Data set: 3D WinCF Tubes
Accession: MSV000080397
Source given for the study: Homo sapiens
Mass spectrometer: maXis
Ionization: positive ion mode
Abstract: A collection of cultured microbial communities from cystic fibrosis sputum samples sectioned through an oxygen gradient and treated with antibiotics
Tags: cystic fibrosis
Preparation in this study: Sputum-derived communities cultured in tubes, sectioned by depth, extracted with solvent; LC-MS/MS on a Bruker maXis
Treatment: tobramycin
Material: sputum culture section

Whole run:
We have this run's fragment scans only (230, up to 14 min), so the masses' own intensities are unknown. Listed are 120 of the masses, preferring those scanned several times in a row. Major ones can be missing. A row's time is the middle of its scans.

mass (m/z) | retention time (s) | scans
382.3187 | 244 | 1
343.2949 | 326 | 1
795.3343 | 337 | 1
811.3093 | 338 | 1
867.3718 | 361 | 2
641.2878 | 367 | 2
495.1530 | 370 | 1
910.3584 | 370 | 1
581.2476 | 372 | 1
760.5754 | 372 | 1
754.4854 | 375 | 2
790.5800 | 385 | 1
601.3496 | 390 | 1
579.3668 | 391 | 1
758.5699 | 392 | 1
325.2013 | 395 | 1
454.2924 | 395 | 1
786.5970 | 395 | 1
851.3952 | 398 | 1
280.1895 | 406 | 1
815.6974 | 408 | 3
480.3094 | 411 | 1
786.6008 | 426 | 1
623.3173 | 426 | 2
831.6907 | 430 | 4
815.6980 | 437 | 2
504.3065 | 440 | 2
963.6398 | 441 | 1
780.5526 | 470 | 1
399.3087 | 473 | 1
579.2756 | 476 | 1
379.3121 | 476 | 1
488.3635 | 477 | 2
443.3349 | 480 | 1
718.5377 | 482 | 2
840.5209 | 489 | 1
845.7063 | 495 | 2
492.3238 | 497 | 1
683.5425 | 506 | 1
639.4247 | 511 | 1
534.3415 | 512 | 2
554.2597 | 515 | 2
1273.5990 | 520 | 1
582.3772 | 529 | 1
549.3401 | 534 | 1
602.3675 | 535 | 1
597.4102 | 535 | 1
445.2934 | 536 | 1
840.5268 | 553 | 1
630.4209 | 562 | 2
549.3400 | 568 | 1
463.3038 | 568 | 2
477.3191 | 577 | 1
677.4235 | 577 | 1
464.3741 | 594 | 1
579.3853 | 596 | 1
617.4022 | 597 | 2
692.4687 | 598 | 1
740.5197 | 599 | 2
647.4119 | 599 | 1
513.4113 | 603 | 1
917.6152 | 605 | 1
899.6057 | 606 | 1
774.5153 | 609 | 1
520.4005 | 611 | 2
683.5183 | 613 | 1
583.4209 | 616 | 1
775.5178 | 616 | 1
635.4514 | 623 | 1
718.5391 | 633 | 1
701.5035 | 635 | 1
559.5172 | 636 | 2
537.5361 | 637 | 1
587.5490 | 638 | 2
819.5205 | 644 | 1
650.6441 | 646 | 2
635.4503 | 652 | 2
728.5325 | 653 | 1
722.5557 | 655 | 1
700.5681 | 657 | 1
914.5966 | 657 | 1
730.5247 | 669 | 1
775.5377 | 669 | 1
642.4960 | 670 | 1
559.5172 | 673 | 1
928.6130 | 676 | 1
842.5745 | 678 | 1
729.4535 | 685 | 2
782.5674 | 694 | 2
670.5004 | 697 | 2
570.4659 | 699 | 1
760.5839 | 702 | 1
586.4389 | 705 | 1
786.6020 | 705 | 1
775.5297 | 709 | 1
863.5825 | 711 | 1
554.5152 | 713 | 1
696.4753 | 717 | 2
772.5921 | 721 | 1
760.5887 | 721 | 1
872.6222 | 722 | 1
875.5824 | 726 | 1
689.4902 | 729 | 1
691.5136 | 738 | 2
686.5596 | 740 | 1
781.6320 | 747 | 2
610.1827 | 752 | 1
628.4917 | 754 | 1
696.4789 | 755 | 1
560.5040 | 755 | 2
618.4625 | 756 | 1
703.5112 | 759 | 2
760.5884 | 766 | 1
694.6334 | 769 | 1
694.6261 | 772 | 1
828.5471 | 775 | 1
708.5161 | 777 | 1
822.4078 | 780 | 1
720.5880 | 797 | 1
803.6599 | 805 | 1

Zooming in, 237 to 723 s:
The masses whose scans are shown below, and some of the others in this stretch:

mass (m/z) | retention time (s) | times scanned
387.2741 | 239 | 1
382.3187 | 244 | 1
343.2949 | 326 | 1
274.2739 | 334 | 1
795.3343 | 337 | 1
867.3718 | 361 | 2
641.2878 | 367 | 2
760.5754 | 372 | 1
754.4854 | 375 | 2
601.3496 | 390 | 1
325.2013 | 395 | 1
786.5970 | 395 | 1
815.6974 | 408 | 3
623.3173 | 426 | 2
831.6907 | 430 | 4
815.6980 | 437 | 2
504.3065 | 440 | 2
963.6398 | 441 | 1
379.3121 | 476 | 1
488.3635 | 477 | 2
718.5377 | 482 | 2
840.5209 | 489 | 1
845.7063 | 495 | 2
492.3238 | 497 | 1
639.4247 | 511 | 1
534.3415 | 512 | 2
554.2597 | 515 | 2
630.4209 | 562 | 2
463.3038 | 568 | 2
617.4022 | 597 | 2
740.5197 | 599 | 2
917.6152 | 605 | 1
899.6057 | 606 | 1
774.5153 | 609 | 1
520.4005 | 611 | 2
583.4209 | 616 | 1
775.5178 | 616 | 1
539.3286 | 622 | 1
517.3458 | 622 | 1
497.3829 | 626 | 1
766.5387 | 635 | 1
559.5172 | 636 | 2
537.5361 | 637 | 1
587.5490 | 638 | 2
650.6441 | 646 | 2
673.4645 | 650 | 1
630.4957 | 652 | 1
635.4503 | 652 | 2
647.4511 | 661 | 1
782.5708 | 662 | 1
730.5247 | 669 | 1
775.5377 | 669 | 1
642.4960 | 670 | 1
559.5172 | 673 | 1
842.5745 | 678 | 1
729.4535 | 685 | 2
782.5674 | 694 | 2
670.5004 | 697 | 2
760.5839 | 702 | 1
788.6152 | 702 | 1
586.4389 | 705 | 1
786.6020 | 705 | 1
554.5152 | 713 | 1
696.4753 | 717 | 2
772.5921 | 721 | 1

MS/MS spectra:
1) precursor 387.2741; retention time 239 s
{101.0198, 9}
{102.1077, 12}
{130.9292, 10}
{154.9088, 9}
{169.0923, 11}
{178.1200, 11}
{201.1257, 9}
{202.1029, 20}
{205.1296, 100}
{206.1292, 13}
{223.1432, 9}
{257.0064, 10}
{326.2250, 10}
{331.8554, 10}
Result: Composition C20H36N4NaO2+; not identified further. This scan alone may not settle the call.
Peak formulas, by exact mass:
- m/z 178.1200 C9H17NNaO+
- m/z 205.1296 C10H18N2NaO+
- m/z 206.1292 C11H16N3O+

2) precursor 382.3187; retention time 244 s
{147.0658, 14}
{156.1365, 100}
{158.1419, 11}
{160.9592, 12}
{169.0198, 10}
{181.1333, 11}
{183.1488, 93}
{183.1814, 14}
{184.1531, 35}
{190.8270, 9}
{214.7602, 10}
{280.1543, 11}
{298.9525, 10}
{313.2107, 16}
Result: Tentative composition C20H40N5O2+. Another ion of the same compound would help confirm this.
Peak formulas, by exact mass:
- m/z 147.0658 C7H7N4+
- m/z 181.1333 C10H17N2O+
- m/z 183.1488 C10H19N2O+

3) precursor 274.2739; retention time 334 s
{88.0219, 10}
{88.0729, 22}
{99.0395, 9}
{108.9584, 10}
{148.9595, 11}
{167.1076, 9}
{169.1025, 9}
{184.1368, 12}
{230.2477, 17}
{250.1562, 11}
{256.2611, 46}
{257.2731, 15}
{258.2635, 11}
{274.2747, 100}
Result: Composition C16H36NO2+; not identified further.

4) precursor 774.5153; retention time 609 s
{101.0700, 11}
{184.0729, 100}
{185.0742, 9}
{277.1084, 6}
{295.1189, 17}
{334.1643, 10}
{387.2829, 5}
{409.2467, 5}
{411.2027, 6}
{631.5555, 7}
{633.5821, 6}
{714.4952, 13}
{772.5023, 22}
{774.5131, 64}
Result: Mass differences fit C2H4O2 to 714.4952. By mass alone: 101.0700 C4H9N2O+.

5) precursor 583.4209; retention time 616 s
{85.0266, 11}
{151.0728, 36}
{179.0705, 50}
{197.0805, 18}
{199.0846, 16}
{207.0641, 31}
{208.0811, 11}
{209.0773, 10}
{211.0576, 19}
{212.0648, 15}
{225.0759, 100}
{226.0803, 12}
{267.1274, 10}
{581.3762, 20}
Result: Tentative composition C33H59O8+. Another ion of the same compound would help confirm this.
Peak formulas, by exact mass:
- m/z 179.0705 C10H11O3+
- m/z 197.0805 C10H13O4+
- m/z 207.0641 C11H11O4+
- m/z 211.0576 C10H11O5+
- m/z 225.0759 C11H13O5+

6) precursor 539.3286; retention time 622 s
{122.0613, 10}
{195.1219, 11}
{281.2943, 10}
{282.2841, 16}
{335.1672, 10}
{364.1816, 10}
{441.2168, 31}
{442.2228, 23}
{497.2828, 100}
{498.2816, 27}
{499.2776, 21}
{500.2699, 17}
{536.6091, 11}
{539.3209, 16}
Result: Tentative composition C31H49NaO4P+. Another ion of the same compound would help confirm this.

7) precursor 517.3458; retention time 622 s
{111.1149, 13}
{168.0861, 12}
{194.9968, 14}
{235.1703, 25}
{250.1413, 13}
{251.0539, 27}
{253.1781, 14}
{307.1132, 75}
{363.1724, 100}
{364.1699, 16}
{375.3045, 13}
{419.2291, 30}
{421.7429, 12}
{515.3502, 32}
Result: Composition C31H50O4P+; not identified further. This scan alone may not settle the call. Some main peaks are unassigned, so the spectrum may be mixed.

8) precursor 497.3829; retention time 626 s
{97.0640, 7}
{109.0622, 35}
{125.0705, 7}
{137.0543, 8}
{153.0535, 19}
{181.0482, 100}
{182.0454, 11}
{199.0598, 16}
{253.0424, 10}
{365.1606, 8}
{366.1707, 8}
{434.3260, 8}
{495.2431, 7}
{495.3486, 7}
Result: Tentative composition C29H53O6+.
Peak formulas, by exact mass:
- m/z 97.0640 C6H9O+
- m/z 153.0535 C8H9O3+
- m/z 181.0482 C9H9O4+
- m/z 199.0598 C9H11O5+
Chance of each structure for C29H52O6 [M+H]+:
- CC(C)CCCCCCCOC(=O)C1CCCC(C(=O)O)C1C(=O)OCCCCCCCC(C)C, p=14%
- 2,3-bis(decoxycarbonyl)cyclohexane-1-carboxylic acid, CCCCCCCCCCOC(=O)C1CCCC(C(=O)O)C1C(=O)OCCCCCCCCCC, p=11%
- CC(C)CCCCCCCOC(=O)C1CCC(C(=O)O)CC1C(=O)OCCCCCCCC(C)C, p=10%
- 3,4-bis(decoxycarbonyl)cyclohexane-1-carboxylic acid, CCCCCCCCCCOC(=O)C1CCC(C(=O)O)CC1C(=O)OCCCCCCCCCC, p=8%
- 2,5-bis(decoxycarbonyl)cyclohexane-1-carboxylic acid, CCCCCCCCCCOC(=O)C1CCC(C(=O)OCCCCCCCCCC)C(C(=O)O)C1, p=8%
- something else, p=49%

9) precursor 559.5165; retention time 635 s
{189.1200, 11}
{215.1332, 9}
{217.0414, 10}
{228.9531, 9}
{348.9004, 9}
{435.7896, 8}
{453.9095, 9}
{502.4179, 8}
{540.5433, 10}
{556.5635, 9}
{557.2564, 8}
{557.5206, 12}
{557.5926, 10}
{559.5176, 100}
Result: Tentative composition C34H68N2NaO2+. Another ion of the same compound would help confirm this.

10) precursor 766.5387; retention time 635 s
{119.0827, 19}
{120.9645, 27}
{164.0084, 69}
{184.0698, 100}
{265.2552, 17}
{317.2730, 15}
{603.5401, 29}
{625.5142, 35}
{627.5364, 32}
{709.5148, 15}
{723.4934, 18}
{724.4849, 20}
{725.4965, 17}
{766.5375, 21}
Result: Tentative composition C43H77NO8P+. Class: Glycerophospholipids.
Peak formulas, by exact mass:
- m/z 627.5364 C41H71O4+
- m/z 709.5148 C41H74O7P+ (loss of C2H3NO)
- m/z 723.4934 C41H72O8P+ (loss of C2H5N)
- m/z 724.4849 C40H71NO8P+ (loss of C3H6)
- m/z 766.5375 C43H77NO8P+ (precursor)

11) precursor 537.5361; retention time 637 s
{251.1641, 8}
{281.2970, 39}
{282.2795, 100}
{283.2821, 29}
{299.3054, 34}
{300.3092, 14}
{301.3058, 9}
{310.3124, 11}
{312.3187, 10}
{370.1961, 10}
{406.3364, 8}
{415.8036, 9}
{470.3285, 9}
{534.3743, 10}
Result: Tentative composition C34H69N2O2+. This scan alone may not settle the call.
Peak formulas, by exact mass:
- m/z 282.2795 C18H36NO+
- m/z 299.3054 C18H39N2O+
Chance of each structure for C34H68N2O2 [M+H]+:
- N-[2-(hexadecanoylamino)ethyl]hexadecanamide, CCCCCCCCCCCCCCCC(=O)NCCNC(=O)CCCCCCCCCCCCCCC, p=24%
- 2-hexyl-N-[2-(2-hexyldecanoylamino)ethyl]decanamide, CCCCCCCCC(CCCCCC)C(=O)NCCNC(=O)C(CCCCCC)CCCCCCCC, p=3%
- something else, p=73%

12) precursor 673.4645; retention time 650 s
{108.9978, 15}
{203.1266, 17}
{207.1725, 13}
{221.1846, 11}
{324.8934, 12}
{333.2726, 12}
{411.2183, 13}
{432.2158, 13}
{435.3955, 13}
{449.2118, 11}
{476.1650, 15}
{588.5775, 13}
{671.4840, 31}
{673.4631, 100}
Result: Tentative composition C40H65O8+. This scan alone may not settle the call.

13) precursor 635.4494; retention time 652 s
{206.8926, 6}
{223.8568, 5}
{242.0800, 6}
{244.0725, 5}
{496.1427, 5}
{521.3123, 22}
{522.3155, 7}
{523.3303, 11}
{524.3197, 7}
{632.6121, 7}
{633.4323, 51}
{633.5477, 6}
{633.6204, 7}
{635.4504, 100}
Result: Tentative composition C35H64NaO8+. Another ion of the same compound would help confirm this.

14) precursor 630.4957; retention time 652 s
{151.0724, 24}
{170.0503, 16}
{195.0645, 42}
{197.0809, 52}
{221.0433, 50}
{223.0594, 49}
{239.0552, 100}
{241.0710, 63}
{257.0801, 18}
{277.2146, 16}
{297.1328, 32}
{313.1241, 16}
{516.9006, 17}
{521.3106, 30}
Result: Tentative composition C35H68NO8+. This scan alone may not settle the call.
Peak formulas, by exact mass:
- m/z 195.0645 C10H11O4+
- m/z 197.0809 C10H13O4+
- m/z 221.0433 C11H9O5+
- m/z 223.0594 C11H11O5+
- m/z 239.0552 C11H11O6+
- m/z 241.0710 C11H13O6+
- m/z 277.2146 C18H29O2+
- m/z 297.1328 C15H21O6+

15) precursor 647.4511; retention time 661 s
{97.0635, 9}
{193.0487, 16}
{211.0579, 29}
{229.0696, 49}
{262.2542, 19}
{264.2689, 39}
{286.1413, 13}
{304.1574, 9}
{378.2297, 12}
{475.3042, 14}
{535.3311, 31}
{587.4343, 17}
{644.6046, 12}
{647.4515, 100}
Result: Tentative composition C36H64NaO8+. Another ion of the same compound would help confirm this.

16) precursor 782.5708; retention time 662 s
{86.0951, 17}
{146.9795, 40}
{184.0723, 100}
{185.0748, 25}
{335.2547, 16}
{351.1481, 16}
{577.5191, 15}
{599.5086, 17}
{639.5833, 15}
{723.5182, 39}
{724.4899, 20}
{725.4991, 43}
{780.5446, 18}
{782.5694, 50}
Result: Probably PC 36:4, C44H80NO8P, as [M+H]+.
Peak formulas, by exact mass:
- m/z 86.0951 C5H12N+
- m/z 335.2547 C21H35O3+
- m/z 577.5191 C37H69O4+
- m/z 724.4899 C40H71NO8P+ (loss of C4H10)
- m/z 782.5694 C44H81NO8P+ (precursor)

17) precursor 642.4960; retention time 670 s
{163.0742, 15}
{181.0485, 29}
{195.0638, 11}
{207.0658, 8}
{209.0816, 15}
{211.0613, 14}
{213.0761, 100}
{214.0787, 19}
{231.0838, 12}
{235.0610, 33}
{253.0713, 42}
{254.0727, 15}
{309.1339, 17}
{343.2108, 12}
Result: Ion C36H68NO8+, likely [M+NH4]+ of C36H64O8; structure open. This scan alone may not settle the call.
Peak formulas, by exact mass:
- m/z 163.0742 C10H11O2+
- m/z 181.0485 C9H9O4+
- m/z 195.0638 C10H11O4+
- m/z 207.0658 C11H11O4+
- m/z 209.0816 C11H13O4+
- m/z 213.0761 C10H13O5+
- m/z 231.0838 C10H15O6+
- m/z 235.0610 C12H11O5+
- m/z 253.0713 C12H13O6+
- m/z 309.1339 C16H21O6+
- m/z 343.2108 C18H31O6+

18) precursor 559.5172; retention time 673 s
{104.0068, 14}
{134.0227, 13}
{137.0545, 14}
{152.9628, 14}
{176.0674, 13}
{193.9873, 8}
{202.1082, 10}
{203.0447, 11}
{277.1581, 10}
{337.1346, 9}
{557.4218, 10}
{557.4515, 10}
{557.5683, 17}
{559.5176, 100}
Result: Tentative composition C34H68N2NaO2+. Another ion of the same compound would help confirm this.

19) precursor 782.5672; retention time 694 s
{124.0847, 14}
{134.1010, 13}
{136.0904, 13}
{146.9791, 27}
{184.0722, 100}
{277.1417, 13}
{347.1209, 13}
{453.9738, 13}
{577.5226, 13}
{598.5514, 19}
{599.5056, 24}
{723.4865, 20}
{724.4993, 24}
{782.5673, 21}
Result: Probably PC 36:4, C44H80NO8P, as [M+H]+.
Peak formulas, by exact mass:
- m/z 277.1417 C16H21O4+
- m/z 598.5514 C40H72NO2+
- m/z 782.5673 C44H81NO8P+ (precursor)

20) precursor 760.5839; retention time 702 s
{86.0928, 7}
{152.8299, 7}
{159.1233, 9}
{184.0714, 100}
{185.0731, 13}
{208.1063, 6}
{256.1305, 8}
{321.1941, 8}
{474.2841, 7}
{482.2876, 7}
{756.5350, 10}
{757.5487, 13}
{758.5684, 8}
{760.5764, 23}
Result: Probably PC 34:1, C42H82NO8P, as [M+H]+.
Peak formulas, by exact mass:
- m/z 482.2876 C22H45NO8P+
- m/z 760.5764 C42H83NO8P+ (precursor)

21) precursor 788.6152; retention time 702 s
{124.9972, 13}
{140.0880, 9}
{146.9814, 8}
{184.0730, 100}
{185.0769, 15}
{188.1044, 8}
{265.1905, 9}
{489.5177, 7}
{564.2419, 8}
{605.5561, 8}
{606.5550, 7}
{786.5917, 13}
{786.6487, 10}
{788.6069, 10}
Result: Ion C44H87NO8P+, likely [M+H]+ of C44H86NO8P; structure open. Class: Glycerophospholipids.
Peak formulas, by exact mass:
- m/z 265.1905 C13H30O3P+
- m/z 605.5561 C36H78O4P+
- m/z 788.6069 C44H87NO8P+ (precursor)

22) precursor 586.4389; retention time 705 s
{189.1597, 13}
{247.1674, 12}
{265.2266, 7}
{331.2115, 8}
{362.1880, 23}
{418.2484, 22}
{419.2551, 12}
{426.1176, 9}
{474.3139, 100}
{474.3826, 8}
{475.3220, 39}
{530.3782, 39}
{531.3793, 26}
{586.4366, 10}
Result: Tentative composition C43H56N+.
Peak formulas, by exact mass:
- m/z 362.1880 C27H24N+
- m/z 418.2484 C31H32N+
- m/z 474.3139 C35H40N+
- m/z 530.3782 C39H48N+ (loss of C4H8)
- m/z 586.4366 C43H56N+ (precursor)
Chance of each structure for C43H55N [M+H]+:
- CCCC(C)(CCC)N(c1ccc(-c2ccccc2)cc1C(C)(C)C)c1c(C(C)(C)C)ccc2c1C(C)(C)c1ccccc1-2, p=13%
- something else, p=87%

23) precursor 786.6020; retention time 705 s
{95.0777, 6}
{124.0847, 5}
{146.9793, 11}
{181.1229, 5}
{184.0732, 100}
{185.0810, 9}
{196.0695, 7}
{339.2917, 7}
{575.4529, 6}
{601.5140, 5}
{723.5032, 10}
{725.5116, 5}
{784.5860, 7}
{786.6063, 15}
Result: Tentative composition C44H85NO8P+. Class: Glycerophospholipids.
Peak formulas, by exact mass:
- m/z 181.1229 C11H17O2+
- m/z 185.0810 C9H13O4+
- m/z 601.5140 C39H69O4+
- m/z 786.6063 C44H85NO8P+ (precursor)

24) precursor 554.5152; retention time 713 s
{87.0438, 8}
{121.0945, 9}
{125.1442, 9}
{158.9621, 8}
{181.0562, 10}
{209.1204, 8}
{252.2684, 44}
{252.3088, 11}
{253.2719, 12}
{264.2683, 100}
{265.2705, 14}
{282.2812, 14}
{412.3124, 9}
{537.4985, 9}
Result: Probably Cer 34:1;O3, C34H67NO4, as [M+H]+.
Peak formulas, by exact mass:
- m/z 87.0438 C4H7O2+
- m/z 252.2684 C17H34N+
- m/z 264.2683 C18H34N+

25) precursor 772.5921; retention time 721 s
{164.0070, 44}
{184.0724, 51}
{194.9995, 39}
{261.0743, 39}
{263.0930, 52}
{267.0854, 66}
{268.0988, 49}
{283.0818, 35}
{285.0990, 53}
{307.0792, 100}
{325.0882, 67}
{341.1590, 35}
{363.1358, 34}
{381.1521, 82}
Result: Tentative composition C43H83NO8P+. This scan alone may not settle the call.

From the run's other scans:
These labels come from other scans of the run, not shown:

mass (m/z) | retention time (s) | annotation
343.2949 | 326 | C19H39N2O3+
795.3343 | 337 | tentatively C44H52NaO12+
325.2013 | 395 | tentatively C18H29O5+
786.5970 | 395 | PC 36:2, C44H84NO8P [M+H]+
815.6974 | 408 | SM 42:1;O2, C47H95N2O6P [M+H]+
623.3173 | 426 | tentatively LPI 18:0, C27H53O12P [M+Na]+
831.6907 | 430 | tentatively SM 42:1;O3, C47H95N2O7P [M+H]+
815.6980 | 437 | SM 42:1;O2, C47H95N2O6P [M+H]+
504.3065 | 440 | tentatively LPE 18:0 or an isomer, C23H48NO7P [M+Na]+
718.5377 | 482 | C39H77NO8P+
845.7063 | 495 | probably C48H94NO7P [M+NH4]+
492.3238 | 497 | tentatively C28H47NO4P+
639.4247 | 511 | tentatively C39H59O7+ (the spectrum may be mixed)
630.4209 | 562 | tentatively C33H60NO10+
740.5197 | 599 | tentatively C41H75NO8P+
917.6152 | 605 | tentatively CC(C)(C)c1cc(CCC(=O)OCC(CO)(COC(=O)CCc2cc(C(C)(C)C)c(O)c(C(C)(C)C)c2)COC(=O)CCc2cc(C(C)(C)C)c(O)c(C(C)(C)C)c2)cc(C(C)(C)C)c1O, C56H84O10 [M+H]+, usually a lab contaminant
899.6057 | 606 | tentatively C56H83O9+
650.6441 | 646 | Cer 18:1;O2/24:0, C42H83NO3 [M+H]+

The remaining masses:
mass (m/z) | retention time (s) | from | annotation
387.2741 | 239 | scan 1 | probably C20H36N4NaO2+
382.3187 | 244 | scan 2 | tentatively C20H40N5O2+
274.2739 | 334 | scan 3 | probably C16H36NO2+
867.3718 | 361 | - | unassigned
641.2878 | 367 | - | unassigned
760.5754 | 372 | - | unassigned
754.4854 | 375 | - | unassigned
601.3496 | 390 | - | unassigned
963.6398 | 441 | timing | probably [2M+H]+ of the molecule that gives 504.3065 (tentatively LPE 18:0 or an isomer)
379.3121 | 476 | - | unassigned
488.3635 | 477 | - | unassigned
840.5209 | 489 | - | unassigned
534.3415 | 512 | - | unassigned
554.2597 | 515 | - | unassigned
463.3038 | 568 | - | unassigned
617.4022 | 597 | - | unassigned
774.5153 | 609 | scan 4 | unassigned
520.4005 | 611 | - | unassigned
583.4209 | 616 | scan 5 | tentatively C33H59O8+
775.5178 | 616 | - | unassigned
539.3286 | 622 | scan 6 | tentatively C31H49NaO4P+
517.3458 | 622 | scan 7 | probably C31H50O4P+ (the spectrum may be mixed)
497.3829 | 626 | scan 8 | tentatively C29H53O6+
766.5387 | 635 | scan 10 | tentatively C43H77NO8P+
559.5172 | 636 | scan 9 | tentatively C34H68N2NaO2+
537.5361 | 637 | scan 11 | tentatively C34H69N2O2+
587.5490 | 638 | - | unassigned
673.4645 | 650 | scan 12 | tentatively C40H65O8+
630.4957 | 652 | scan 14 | tentatively C35H68NO8+
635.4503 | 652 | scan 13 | tentatively C35H64NaO8+
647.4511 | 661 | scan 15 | tentatively C36H64NaO8+
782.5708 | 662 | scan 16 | likely PC 36:4, C44H80NO8P [M+H]+
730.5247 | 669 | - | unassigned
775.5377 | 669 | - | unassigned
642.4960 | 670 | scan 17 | probably C36H64O8 [M+NH4]+
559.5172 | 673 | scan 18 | tentatively C34H68N2NaO2+
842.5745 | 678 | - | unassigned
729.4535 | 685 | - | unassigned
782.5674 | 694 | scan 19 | likely PC 36:4, C44H80NO8P [M+H]+
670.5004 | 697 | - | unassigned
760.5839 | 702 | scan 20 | likely PC 34:1, C42H82NO8P [M+H]+
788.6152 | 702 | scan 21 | probably C44H86NO8P [M+H]+
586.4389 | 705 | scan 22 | tentatively C43H56N+
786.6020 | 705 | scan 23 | tentatively C44H85NO8P+
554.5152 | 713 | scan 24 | likely Cer 34:1;O3, C34H67NO4 [M+H]+
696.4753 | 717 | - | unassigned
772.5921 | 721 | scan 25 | tentatively C43H83NO8P+

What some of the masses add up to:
- At 440 s, 2 masses probably come from one molecule, tentatively LPE 18:0 or an isomer (C23H48NO7P): 504.3065 [M+Na]+ and 963.6398 [2M+H]+.